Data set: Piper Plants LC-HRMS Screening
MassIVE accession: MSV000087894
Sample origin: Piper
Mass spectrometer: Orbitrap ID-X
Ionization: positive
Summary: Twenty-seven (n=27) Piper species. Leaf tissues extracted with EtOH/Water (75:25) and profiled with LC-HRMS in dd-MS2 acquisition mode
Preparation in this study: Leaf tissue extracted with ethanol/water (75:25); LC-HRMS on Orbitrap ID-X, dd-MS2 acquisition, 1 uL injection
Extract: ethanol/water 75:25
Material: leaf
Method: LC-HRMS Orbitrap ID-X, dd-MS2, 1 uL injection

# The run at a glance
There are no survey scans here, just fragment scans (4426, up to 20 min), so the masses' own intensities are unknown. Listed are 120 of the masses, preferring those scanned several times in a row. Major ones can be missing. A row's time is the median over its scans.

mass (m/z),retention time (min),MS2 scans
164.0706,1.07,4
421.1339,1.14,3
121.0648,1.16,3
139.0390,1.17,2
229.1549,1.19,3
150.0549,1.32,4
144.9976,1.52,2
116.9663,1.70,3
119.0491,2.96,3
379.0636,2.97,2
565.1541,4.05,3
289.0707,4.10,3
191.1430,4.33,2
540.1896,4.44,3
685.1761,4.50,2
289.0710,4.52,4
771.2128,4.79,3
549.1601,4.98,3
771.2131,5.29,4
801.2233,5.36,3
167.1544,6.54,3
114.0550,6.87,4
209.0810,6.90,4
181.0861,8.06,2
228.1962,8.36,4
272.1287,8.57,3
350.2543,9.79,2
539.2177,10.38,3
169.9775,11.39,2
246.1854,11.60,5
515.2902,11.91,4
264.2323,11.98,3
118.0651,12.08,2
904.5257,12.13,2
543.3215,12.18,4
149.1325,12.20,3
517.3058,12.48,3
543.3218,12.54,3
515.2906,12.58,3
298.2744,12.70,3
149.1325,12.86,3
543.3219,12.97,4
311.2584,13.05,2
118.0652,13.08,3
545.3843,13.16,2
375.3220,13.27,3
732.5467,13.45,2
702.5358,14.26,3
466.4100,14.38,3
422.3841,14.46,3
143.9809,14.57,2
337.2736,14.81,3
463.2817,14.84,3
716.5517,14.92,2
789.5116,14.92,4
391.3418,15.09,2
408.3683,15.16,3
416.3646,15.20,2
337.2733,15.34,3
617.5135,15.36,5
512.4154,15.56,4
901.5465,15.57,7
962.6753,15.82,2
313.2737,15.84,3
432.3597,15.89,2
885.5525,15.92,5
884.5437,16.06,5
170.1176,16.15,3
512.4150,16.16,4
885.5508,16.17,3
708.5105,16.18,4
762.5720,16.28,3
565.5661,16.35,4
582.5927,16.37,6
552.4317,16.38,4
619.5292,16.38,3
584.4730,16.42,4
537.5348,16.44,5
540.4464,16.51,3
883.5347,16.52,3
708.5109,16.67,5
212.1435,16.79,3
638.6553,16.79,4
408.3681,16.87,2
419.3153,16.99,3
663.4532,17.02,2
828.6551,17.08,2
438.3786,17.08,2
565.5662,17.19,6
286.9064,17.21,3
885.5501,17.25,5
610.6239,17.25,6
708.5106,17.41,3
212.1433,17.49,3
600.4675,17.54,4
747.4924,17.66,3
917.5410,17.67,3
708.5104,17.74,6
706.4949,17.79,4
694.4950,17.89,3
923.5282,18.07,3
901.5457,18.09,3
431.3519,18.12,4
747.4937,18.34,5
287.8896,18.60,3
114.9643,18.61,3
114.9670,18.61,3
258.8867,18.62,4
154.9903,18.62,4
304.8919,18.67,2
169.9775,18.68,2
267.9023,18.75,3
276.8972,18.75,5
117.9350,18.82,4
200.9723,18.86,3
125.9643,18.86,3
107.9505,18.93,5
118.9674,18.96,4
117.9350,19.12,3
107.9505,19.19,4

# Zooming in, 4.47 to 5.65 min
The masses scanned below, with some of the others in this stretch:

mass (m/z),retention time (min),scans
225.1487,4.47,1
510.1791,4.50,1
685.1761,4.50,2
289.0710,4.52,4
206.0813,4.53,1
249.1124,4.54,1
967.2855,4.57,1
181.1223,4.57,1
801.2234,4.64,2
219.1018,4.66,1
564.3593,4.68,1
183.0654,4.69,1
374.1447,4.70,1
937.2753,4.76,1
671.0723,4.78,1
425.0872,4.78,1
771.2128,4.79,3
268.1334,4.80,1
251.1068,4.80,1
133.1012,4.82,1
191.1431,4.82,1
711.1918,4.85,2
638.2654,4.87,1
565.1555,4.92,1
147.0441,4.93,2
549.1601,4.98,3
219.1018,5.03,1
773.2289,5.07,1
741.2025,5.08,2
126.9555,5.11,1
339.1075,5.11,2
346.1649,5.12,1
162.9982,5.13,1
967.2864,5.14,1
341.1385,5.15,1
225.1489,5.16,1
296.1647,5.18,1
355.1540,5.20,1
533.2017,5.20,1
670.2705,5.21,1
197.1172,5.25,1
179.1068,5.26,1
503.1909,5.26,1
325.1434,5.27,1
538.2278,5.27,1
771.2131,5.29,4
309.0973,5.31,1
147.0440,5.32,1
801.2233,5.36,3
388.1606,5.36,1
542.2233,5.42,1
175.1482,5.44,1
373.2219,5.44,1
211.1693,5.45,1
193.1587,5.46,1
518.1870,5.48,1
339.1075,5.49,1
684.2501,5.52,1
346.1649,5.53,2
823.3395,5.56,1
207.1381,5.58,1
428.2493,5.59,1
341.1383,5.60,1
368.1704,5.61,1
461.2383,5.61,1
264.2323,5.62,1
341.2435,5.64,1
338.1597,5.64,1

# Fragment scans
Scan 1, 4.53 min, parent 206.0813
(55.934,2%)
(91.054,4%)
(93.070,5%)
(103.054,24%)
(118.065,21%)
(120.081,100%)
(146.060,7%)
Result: Composition C11H12NO3+; not identified further. Estimated probability 1.00.
Assigned peaks:
- 146.060 C9H8NO+
- 120.081 C8H10N+
- 118.065 C8H8N+
- 103.054 C8H7+
- 93.070 C7H9+
- 91.054 C7H7+
Structure candidates for C11H11NO3 [M+H]+, most likely first:
- 3-(2,3-dihydroindol-1-yl)-3-oxopropanoic acid, O=C(O)CC(=O)N1CCc2ccccc21 (12%)
- O=C(O)CC(=O)NC=Cc1ccccc1 (in silico) (3%)
- not listed (85%)

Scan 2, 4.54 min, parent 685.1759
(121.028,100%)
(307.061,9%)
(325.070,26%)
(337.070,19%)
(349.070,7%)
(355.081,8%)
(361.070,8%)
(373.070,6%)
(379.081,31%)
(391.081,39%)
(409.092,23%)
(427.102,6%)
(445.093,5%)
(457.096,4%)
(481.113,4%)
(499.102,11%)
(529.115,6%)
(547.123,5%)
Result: Ion C33H33O16+, likely [M+H]+ of C33H32O16; structure open. Estimated probability 0.99. Class: Flavonoids.
Assigned peaks:
- 547.123 C29H23O11+
- 457.096 C19H21O13+
- 427.102 C22H19O9+
- 409.092 C22H17O8+
- 391.081 C22H15O7+
- 379.081 C21H15O7+
- 373.070 C22H13O6+
- 361.070 C21H13O6+
- 355.081 C19H15O7+
- 349.070 C20H13O6+
- 337.070 C19H13O6+
- 325.070 C18H13O6+
- 307.061 C18H11O5+
- 121.028 C7H5O2+
Structure candidates for C33H32O16 [M+H]+, most likely first:
- O=C(OC1C(c2c(O)c(C3OCC(O)C(O)C3O)c(O)c3c(=O)cc(-c4ccc(O)cc4)oc23)OC(CO)C(O)C1O)c1ccc(O)cc1 (in silico) (8%)
- O=C(OC1C(c2c(O)c(C3OCC(O)C(O)C3O)c3oc(-c4ccc(O)cc4)cc(=O)c3c2O)OC(CO)C(O)C1O)c1ccc(O)cc1 (in silico) (4%)
- not listed (88%)

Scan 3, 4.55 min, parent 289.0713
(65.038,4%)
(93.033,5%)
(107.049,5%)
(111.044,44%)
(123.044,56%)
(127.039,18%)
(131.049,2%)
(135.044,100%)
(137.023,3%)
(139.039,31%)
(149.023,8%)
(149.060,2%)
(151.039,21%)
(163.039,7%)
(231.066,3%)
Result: Ion C15H13O6+, likely [M+H]+ of C15H12O6; structure open. Estimated probability 0.96.
Assigned peaks:
- 163.039 C9H7O3+
- 151.039 C8H7O3+
- 149.023 C8H5O3+
- 139.039 C7H7O3+
- 135.044 C8H7O2+
- 127.039 C6H7O3+
- 123.044 C7H7O2+
- 111.044 C6H7O2+
- 107.049 C7H7O+
- 93.033 C6H5O+
- 65.038 C5H5+
Structure candidates for C15H12O6 [M+H]+, most likely first:
- 2-(3,4-dihydroxyphenyl)-2H-chromene-3,5,7-triol, OC1=Cc2c(O)cc(O)cc2OC1c1ccc(O)c(O)c1 (12%)
- Oc1ccc2c(c1)OC1c3c(O)cc(O)cc3OC2C1O (6%)
- 2-(2,6-dihydroxyphenyl)-5,7-dihydroxy-4H-chromen-3-one, O=C1Cc2c(O)cc(O)cc2OC1c1c(O)cccc1O (5%)
- not listed (77%)

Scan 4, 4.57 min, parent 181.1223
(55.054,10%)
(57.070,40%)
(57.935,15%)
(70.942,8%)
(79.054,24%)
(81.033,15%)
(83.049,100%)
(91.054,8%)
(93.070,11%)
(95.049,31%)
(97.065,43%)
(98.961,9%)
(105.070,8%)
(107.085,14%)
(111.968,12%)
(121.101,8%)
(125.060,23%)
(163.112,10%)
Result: Composition C11H17O2+; not identified further. Estimated probability 1.00.
Assigned peaks:
- 163.112 C11H15O+
- 125.060 C7H9O2+
- 121.101 C9H13+
- 107.085 C8H11+
- 105.070 C8H9+
- 97.065 C6H9O+
- 95.049 C6H7O+
- 93.070 C7H9+
- 91.054 C7H7+
- 83.049 C5H7O+
- 81.033 C5H5O+
- 79.054 C6H7+
- 57.070 C4H9+
- 55.054 C4H7+

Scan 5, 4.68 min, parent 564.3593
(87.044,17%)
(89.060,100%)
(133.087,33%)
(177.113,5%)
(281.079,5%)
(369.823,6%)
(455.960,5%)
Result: [M+NH4]+ of C24H50O13: dodecaethylene glycol, OCCOCCOCCOCCOCCOCCOCCOCCOCCOCCOCCOCCO. Estimated probability 0.95.
Assigned peaks:
- 177.113 C8H17O4+
- 133.087 C6H13O3+
- 89.060 C4H9O2+
- 87.044 C4H7O2+
Structure candidates for C24H50O13 [M+NH4]+, most likely first:
- dodecaethylene glycol, OCCOCCOCCOCCOCCOCCOCCOCCOCCOCCOCCOCCO (95%)
- not listed (5%)

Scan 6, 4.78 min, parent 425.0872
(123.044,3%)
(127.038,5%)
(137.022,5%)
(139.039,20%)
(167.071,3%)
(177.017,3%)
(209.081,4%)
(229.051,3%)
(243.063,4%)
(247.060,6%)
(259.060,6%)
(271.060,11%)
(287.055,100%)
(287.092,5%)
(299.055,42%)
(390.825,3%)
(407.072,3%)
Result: Composition C22H17O9+; not identified further. Estimated probability 0.98.
Assigned peaks:
- 299.055 C16H11O6+
- 287.055 C15H11O6+
- 271.060 C15H11O5+
- 259.060 C14H11O5+
- 247.060 C13H11O5+
- 139.039 C7H7O3+
- 137.022 C7H5O3+
- 127.038 C6H7O3+

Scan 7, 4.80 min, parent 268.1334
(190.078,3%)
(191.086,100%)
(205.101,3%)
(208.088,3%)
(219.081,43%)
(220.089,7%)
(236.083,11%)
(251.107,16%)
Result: Composition C17H18NO2+; not identified further. Estimated probability 0.99.
Assigned peaks:
- 251.107 C17H15O2+
- 236.083 C16H12O2+•
- 219.081 C16H11O+
- 191.086 C15H11+

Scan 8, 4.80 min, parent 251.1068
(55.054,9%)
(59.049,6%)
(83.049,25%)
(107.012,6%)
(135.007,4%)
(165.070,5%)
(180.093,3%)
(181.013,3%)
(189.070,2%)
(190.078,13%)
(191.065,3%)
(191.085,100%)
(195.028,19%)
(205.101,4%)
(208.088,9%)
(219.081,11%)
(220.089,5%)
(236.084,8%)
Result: Composition C17H15O2+; not identified further. Another ion of the same compound would help confirm this. Estimated probability 0.97.
Assigned peaks:
- 219.081 C16H11O+
- 191.085 C15H11+
- 190.078 C15H10+•
- 165.070 C13H9+
- 83.049 C5H7O+
- 59.049 C3H7O+
- 55.054 C4H7+

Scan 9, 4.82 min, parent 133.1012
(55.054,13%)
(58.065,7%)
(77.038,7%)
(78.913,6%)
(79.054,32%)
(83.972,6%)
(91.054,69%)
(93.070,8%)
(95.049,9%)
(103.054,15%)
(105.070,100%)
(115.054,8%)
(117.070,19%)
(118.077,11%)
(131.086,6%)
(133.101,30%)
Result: Composition C10H13+; not identified further. Estimated probability 1.00.
Assigned peaks:
- 133.101 C10H13+ (precursor)
- 118.077 C9H10+•
- 117.070 C9H9+
- 105.070 C8H9+
- 103.054 C8H7+
- 93.070 C7H9+
- 91.054 C7H7+
- 79.054 C6H7+
- 77.038 C6H5+
- 55.054 C4H7+

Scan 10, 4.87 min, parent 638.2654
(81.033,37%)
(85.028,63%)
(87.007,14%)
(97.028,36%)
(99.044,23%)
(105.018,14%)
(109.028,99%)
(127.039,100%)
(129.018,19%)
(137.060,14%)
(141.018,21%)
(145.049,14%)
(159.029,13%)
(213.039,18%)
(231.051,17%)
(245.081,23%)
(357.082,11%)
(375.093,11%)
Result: Ion C27H44NO16+, likely [M+NH4]+ of C27H40O16; structure open. Estimated probability 0.94.
Assigned peaks:
- 375.093 C15H19O11+
- 357.082 C15H17O10+
- 245.081 C14H13O4+
- 213.039 C9H9O6+
- 159.029 C6H7O5+
- 145.049 C6H9O4+
- 141.018 C6H5O4+
- 137.060 C8H9O2+
- 129.018 C5H5O4+
- 127.039 C6H7O3+
- 109.028 C6H5O2+
- 105.018 C3H5O4+
- 99.044 C5H7O2+
- 97.028 C5H5O2+
- 87.007 C3H3O3+
- 85.028 C4H5O2+
- 81.033 C5H5O+

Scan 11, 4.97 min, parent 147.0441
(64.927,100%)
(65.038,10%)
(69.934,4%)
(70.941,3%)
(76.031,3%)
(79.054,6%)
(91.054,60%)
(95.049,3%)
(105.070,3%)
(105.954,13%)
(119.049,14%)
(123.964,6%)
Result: Composition C9H7O2+; not identified further. May be an in-source fragment. Much of the strong signal is not assigned to this ion.

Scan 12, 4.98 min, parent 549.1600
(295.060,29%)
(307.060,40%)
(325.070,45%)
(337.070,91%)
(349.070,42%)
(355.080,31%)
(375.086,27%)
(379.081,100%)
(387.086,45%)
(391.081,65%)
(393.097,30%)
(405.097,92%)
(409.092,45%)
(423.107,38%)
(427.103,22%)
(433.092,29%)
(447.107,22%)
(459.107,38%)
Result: Level 3: related to the [M+H]+ ion of Isoschaftoside, O=c1cc(-c2ccc(O)cc2)oc2c(C3OC(CO)C(O)C(O)C3O)c(O)c(C3OCC(O)C(O)C3O)c(O)c12, with -O (-15.9949 Da). So [M+H]+ of C26H28O13. Most simply one oxygen fewer (a deoxy form), position undetermined. Treat the relationship as a lead only.
Assigned peaks:
- 459.107 C26H19O8+
- 447.107 C25H19O8+
- 433.092 C24H17O8+
- 427.103 C22H19O9+
- 423.107 C23H19O8+
- 405.097 C23H17O7+
- 387.086 C23H15O6+
- 355.080 C19H15O7+
- 337.070 C19H13O6+
- 325.070 C18H13O6+
- 307.060 C18H11O5+
- 295.060 C17H11O5+

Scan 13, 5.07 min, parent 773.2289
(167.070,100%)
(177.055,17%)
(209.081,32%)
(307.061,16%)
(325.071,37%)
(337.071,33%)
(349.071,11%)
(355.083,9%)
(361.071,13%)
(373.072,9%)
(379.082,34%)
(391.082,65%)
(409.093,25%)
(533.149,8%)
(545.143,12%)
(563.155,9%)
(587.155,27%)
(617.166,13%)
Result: Ion C37H41O18+, likely [M+H]+ of C37H40O18; structure open. Estimated probability 1.00.
Assigned peaks:
- 563.155 C30H27O11+
- 545.143 C30H25O10+
- 533.149 C22H29O15+
- 361.071 C21H13O6+
- 349.071 C20H13O6+
- 337.071 C19H13O6+
- 325.071 C18H13O6+
- 209.081 C11H13O4+
- 177.055 C10H9O3+
- 167.070 C9H11O3+
Structure candidates for C37H40O18 [M+H]+, most likely first:
- COc1cc(CCC(=O)OC2C(c3c(O)c(C4OC(CO)C(O)C(O)C4O)c(O)c4c(=O)cc(-c5ccc(O)cc5)oc34)OCC(O)C2O)cc(OC)c1O (in silico) (10%)
- COc1cc(CCC(=O)OC2C(c3c(O)c(C4OC(CO)C(O)C(O)C4O)c4oc(-c5ccc(O)cc5)cc(=O)c4c3O)OCC(O)C2O)cc(OC)c1O (in silico) (3%)
- not listed (87%)

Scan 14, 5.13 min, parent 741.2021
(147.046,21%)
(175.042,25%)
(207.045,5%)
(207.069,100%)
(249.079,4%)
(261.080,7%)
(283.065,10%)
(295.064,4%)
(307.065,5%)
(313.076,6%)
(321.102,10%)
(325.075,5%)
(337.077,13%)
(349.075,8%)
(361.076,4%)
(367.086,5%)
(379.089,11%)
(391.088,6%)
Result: Tentative composition C36H37O17+. Much of the strong signal is not assigned to this ion.

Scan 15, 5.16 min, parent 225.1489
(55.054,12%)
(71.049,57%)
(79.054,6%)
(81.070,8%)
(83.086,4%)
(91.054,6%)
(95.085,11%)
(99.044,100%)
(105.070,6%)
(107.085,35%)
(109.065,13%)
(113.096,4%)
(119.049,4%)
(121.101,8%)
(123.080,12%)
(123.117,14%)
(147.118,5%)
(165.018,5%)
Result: Tentative formulas, best first: C13H21O3+, score 0.79. Under C13H21O3+: assigned product ions: 123.117 C9H15+, 123.080 C8H11O+, 121.101 C9H13+, 119.049 C8H7O+, 113.096 C7H13O+, 109.065 C7H9O+, 107.085 C8H11+, 105.070 C8H9+, 99.044 C5H7O2+, 95.085 C7H11+, 91.054 C7H7+, 83.086 C6H11+, 81.070 C6H9+, 79.054 C6H7+, 71.049 C4H7O+, 55.054 C4H7+. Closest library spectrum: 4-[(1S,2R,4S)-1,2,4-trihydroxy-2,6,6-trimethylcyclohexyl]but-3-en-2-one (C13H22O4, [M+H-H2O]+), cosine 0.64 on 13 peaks; too weak to name it.

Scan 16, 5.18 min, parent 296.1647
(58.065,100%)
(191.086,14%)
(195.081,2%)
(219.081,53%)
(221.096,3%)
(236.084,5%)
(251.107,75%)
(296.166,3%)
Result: Ion C19H22NO2+, likely [M]+ of C19H22NO2; structure open. Estimated probability 0.98.
Assigned peaks:
- 296.166 C19H22NO2+ (precursor)
- 251.107 C17H15O2+
- 219.081 C16H11O+
- 191.086 C15H11+
- 58.065 C3H8N+
Structure candidates for C19H22NO2 [M]+, most likely first:
- COc1ccc2c(c1O)-c1cccc3c1C(C2)[N+](C)(C)CC3 (14%)
- COc1cc2c3c(c1O)-c1ccccc1CC3[N+](C)(C)CC2 (in silico) (12%)
- Annonamine, COc1c(O)cc2c3c1-c1ccccc1CC3[N+](C)(C)CC2 (8%)
- not listed (66%)

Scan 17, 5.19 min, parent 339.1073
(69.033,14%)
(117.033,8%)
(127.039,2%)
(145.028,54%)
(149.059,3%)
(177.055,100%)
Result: Composition C16H19O8+; not identified further. Estimated probability 1.00.
Assigned peaks:
- 177.055 C10H9O3+
- 145.028 C9H5O2+
- 117.033 C8H5O+
- 69.033 C4H5O+

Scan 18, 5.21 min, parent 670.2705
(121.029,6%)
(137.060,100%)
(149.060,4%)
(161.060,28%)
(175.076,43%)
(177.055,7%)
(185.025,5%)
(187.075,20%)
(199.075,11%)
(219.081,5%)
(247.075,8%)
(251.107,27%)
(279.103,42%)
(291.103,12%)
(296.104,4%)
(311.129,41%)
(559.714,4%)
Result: Composition C31H44NO15+; not identified further. Estimated probability 1.00.
Assigned peaks:
- 291.103 C22H13N+•
- 279.103 C21H13N+•
- 251.107 C17H15O2+
- 247.075 C17H11O2+
- 199.075 C13H11O2+
- 187.075 C12H11O2+
- 177.055 C10H9O3+
- 175.076 C11H11O2+
- 161.060 C10H9O2+
- 149.060 C9H9O2+
- 137.060 C8H9O2+
- 121.029 C7H5O2+

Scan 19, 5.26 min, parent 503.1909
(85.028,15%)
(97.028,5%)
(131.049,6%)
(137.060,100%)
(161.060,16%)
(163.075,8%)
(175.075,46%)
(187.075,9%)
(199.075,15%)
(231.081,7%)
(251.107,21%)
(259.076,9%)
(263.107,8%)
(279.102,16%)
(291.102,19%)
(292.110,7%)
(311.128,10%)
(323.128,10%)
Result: Composition C26H31O10+; not identified further. Estimated probability 1.00.
Assigned peaks:
- 323.128 C20H19O4+
- 311.128 C19H19O4+
- 263.107 C18H15O2+
- 259.076 C18H11O2+
- 251.107 C17H15O2+
- 231.081 C17H11O+
- 199.075 C13H11O2+
- 187.075 C12H11O2+
- 175.075 C11H11O2+
- 163.075 C10H11O2+
- 161.060 C10H9O2+
- 137.060 C8H9O2+
- 131.049 C9H7O+
- 97.028 C5H5O2+
- 85.028 C4H5O2+

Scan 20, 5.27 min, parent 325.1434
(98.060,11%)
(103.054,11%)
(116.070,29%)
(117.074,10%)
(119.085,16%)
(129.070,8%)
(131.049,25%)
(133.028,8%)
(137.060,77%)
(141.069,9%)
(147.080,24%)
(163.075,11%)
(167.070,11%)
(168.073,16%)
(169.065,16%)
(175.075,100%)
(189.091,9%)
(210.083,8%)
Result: Tentative composition C20H21O4+. Estimated probability 0.69.
Assigned peaks:
- 189.091 C12H13O2+
- 175.075 C11H11O2+
- 169.065 C12H9O+
- 167.070 C9H11O3+
- 163.075 C10H11O2+
- 147.080 C10H11O+
- 141.069 C11H9+
- 137.060 C8H9O2+
- 133.028 C8H5O2+
- 131.049 C9H7O+
- 129.070 C10H9+
- 119.085 C9H11+
- 103.054 C8H7+

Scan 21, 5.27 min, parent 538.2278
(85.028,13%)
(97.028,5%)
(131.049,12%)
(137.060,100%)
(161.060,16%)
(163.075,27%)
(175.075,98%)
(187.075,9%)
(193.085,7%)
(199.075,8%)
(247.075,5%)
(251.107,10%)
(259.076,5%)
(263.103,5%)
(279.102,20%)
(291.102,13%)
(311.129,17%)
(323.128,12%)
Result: [M+NH4]+ of C26H32O11; a weak lead is COc1cc(C2Oc3c(OC)cc(C=CCO)cc3C2COC2OC(CO)C(O)C(O)C2O)ccc1O or something close to it. Estimated probability 0.52. Class: 2-arylbenzofuran flavonoids.
Assigned peaks:
- 291.102 C19H15O3+
- 247.075 C17H11O2+
- 199.075 C13H11O2+
- 193.085 C11H13O3+
- 187.075 C12H11O2+
- 175.075 C11H11O2+
- 163.075 C10H11O2+
- 161.060 C10H9O2+
- 137.060 C8H9O2+
- 131.049 C9H7O+
- 97.028 C5H5O2+
- 85.028 C4H5O2+

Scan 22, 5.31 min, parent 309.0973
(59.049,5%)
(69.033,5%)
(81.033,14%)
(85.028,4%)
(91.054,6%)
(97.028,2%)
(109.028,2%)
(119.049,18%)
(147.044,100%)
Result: Composition C15H17O7+; not identified further. Estimated probability 1.00. Class: Cinnamic acids and derivatives.
Assigned peaks:
- 147.044 C9H7O2+
- 119.049 C8H7O+
- 91.054 C7H7+
- 81.033 C5H5O+
- 69.033 C4H5O+
- 59.049 C3H7O+

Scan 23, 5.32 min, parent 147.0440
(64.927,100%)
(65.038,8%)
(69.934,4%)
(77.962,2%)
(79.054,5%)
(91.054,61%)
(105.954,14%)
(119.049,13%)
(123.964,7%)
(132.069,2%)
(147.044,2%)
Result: Composition C9H7O2+; not identified further. A better scan would help confirm this. Much of the strong signal is not assigned to this ion.

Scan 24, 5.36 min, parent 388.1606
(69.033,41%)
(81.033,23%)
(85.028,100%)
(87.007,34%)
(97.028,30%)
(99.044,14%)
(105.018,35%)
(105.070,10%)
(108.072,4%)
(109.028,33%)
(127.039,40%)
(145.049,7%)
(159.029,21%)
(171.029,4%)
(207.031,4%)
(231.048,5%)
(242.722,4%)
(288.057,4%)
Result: Ion C17H26NO9+, likely [M+NH4]+ of C17H22O9; structure open. Estimated probability 0.98.
Assigned peaks:
- 171.029 C7H7O5+
- 159.029 C6H7O5+
- 145.049 C6H9O4+
- 127.039 C6H7O3+
- 109.028 C6H5O2+
- 105.070 C8H9+
- 105.018 C3H5O4+
- 99.044 C5H7O2+
- 97.028 C5H5O2+
- 87.007 C3H3O3+
- 85.028 C4H5O2+
- 81.033 C5H5O+
- 69.033 C4H5O+
Structure candidates for C17H22O9 [M+NH4]+, most likely first:
- O=C(O)CC(=O)OCC1OC(OCCc2ccccc2)C(O)C(O)C1O (in silico) (15%)
- not listed (85%)

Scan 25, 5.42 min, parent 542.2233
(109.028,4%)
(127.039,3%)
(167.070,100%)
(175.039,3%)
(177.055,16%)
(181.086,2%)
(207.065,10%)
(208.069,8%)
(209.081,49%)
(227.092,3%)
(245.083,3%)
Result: Ion C25H36NO12+, likely [M+NH4]+ of C25H32O12; structure open. Estimated probability 0.98.
Assigned peaks:
- 209.081 C11H13O4+
- 207.065 C11H11O4+
- 177.055 C10H9O3+
- 167.070 C9H11O3+

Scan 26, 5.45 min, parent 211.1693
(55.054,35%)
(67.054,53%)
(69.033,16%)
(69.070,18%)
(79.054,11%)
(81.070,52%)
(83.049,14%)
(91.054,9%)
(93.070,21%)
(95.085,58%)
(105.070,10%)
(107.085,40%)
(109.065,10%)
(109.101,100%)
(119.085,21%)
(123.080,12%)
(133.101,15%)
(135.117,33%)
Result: Composition C13H23O2+; not identified further. Estimated probability 1.00.
Assigned peaks:
- 135.117 C10H15+
- 133.101 C10H13+
- 123.080 C8H11O+
- 109.101 C8H13+
- 109.065 C7H9O+
- 107.085 C8H11+
- 105.070 C8H9+
- 95.085 C7H11+
- 93.070 C7H9+
- 91.054 C7H7+
- 83.049 C5H7O+
- 81.070 C6H9+
- 79.054 C6H7+
- 69.070 C5H9+
- 69.033 C4H5O+
- 67.054 C5H7+
- 55.054 C4H7+

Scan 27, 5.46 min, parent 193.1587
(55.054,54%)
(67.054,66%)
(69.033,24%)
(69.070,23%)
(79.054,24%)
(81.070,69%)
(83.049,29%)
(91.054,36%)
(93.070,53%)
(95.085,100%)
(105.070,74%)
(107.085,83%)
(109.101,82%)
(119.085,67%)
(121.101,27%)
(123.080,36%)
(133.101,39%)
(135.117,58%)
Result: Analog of b-Caryophyllene oxide (C=C1CCC2OC2(C)CCC2C1CC2(C)C); mass difference -28.0313, -C2H4. Likely C13H20O, observed as [M+H]+. The link is tentative.
Assigned peaks:
- 135.117 C10H15+
- 133.101 C10H13+
- 123.080 C8H11O+
- 121.101 C9H13+
- 119.085 C9H11+
- 109.101 C8H13+
- 107.085 C8H11+
- 105.070 C8H9+
- 95.085 C7H11+
- 93.070 C7H9+
- 91.054 C7H7+
- 83.049 C5H7O+
- 81.070 C6H9+
- 79.054 C6H7+
- 69.070 C5H9+
- 69.033 C4H5O+
- 67.054 C5H7+
- 55.054 C4H7+

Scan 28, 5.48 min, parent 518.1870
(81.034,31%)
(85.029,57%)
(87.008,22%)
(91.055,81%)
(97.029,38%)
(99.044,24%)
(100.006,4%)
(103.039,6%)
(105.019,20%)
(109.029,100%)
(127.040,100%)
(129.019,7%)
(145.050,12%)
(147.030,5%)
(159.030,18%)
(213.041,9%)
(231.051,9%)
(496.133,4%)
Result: Ion C22H32NO13+, likely [M+NH4]+ of C22H28O13; structure open. Estimated probability 0.98.
Assigned peaks:
- 145.050 C6H9O4+
- 129.019 C5H5O4+
- 127.040 C6H7O3+
- 109.029 C6H5O2+
- 105.019 C3H5O4+
- 103.039 C4H7O3+
- 99.044 C5H7O2+
- 97.029 C5H5O2+
- 91.055 C7H7+
- 87.008 C3H3O3+
- 85.029 C4H5O2+
- 81.034 C5H5O+

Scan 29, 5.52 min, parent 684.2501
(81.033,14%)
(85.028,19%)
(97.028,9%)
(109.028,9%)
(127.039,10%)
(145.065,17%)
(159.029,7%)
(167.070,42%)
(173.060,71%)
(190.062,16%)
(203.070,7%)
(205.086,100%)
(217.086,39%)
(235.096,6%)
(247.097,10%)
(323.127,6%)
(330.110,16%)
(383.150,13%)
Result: Ion C31H42NO16+, likely [M+NH4]+ of C31H38O16; structure open. Estimated probability 0.97.
Assigned peaks:
- 330.110 C18H18O6+•
- 323.127 C20H19O4+
- 235.096 C13H15O4+
- 217.086 C13H13O3+
- 205.086 C12H13O3+
- 203.070 C12H11O3+
- 190.062 C11H10O3+•
- 173.060 C11H9O2+
- 167.070 C9H11O3+
- 159.029 C6H7O5+
- 145.065 C10H9O+
- 127.039 C6H7O3+
- 109.028 C6H5O2+
- 97.028 C5H5O2+
- 85.028 C4H5O2+
- 81.033 C5H5O+
Structure candidates for C31H38O16 [M+NH4]+, most likely first:
- COc1cc(C2OCC3C(c4cc(OC)c(OC5OC(COC(=O)CC(=O)O)C(O)C(O)C5O)c(OC)c4)OCC23)cc(OC)c1O (in silico) (21%)
- not listed (79%)

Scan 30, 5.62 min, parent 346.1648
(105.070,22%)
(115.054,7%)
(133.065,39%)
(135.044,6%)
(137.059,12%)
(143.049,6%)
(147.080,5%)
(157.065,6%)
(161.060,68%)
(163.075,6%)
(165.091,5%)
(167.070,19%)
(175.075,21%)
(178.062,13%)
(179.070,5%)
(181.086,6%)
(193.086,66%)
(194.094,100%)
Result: Composition C19H24NO5+; not identified further. Estimated probability 0.98.
Assigned peaks:
- 194.094 C11H14O3+•
- 193.086 C11H13O3+
- 181.086 C10H13O3+
- 179.070 C10H11O3+
- 178.062 C10H10O3+•
- 175.075 C11H11O2+
- 167.070 C9H11O3+
- 165.091 C10H13O2+
- 163.075 C10H11O2+
- 161.060 C10H9O2+
- 157.065 C11H9O+
- 147.080 C10H11O+
- 143.049 C10H7O+
- 137.059 C8H9O2+
- 135.044 C8H7O2+
- 133.065 C9H9O+
- 115.054 C9H7+
- 105.070 C8H9+

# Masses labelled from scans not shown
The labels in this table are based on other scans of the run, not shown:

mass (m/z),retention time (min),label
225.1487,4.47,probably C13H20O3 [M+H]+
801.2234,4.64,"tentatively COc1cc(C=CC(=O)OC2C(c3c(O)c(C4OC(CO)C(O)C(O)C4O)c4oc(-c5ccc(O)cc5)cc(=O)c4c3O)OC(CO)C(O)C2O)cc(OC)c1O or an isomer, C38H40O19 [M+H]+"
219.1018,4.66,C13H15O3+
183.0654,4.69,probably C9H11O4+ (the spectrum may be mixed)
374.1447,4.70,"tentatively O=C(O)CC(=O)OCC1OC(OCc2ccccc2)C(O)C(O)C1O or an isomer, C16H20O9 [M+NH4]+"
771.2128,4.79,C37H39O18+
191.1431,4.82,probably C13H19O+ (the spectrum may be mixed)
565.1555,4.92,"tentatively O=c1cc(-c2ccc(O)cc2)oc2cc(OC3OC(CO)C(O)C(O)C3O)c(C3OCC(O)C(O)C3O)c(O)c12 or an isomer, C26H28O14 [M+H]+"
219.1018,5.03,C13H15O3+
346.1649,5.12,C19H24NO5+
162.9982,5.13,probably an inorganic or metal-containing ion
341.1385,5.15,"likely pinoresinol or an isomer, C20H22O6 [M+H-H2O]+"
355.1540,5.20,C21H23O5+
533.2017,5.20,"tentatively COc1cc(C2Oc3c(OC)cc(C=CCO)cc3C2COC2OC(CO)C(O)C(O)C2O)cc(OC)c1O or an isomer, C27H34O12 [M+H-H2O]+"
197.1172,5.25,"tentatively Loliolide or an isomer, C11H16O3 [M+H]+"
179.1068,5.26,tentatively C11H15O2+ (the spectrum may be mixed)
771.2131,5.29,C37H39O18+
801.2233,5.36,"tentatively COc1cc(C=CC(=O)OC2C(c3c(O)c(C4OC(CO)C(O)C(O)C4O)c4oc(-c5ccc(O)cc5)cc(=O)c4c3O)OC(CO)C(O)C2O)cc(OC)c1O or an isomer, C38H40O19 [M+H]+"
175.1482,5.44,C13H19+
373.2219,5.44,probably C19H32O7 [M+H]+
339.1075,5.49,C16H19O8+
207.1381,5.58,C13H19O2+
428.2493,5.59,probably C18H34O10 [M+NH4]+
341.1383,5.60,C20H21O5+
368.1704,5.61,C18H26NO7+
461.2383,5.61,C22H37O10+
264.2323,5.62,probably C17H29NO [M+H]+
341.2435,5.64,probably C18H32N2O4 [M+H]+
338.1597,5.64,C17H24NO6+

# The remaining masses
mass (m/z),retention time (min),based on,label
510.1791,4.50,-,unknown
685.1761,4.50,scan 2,probably C33H32O16 [M+H]+
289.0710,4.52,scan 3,probably C15H12O6 [M+H]+
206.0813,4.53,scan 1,C11H12NO3+
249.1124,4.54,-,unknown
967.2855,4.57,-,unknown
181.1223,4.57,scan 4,C11H17O2+
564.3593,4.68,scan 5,"dodecaethylene glycol, C24H50O13 [M+NH4]+, usually a lab contaminant"
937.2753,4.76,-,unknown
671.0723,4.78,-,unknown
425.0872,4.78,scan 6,C22H17O9+
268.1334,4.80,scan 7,C17H18NO2+
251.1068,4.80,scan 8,probably C17H15O2+
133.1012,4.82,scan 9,C10H13+
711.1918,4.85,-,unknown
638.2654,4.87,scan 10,probably C27H40O16 [M+NH4]+
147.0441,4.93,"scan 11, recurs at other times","probably C9H7O2+ (the spectrum may be mixed) (perhaps background, or a peak's tail)"
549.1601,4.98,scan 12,probably C26H28O13 [M+H]+
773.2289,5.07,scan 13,probably C37H40O18 [M+H]+
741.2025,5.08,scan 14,tentatively C36H37O17+ (the spectrum may be mixed)
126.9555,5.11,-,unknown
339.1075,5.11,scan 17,C16H19O8+
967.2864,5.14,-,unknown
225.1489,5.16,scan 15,unknown
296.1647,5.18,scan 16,probably C19H22NO2 [M]+
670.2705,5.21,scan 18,C31H44NO15+
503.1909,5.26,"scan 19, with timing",probably [M+H-H2O]+ of the molecule that gives 538.2278 (C26H32O11)
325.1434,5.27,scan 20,tentatively C20H21O4+
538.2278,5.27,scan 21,"tentatively COc1cc(C2Oc3c(OC)cc(C=CCO)cc3C2COC2OC(CO)C(O)C(O)C2O)ccc1O or an isomer, C26H32O11 [M+NH4]+"
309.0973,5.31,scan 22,C15H17O7+
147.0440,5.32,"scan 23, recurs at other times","probably C9H7O2+ (the spectrum may be mixed) (perhaps background, or a peak's tail)"
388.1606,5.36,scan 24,probably C17H22O9 [M+NH4]+
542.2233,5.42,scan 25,probably C25H32O12 [M+NH4]+
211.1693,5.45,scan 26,C13H23O2+
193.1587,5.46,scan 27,probably C13H20O [M+H]+
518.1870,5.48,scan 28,probably C22H28O13 [M+NH4]+
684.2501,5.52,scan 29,probably C31H38O16 [M+NH4]+
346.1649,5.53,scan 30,C19H24NO5+
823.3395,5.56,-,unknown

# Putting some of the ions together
- At 5.27 min, 2 masses probably come from one molecule, tentatively COc1cc(C2Oc3c(OC)cc(C=CCO)cc3C2COC2OC(CO)C(O)C(O)C2O)ccc1O or an isomer (C26H32O11): 538.2278 [M+NH4]+ and 503.1909 [M+H-H2O]+.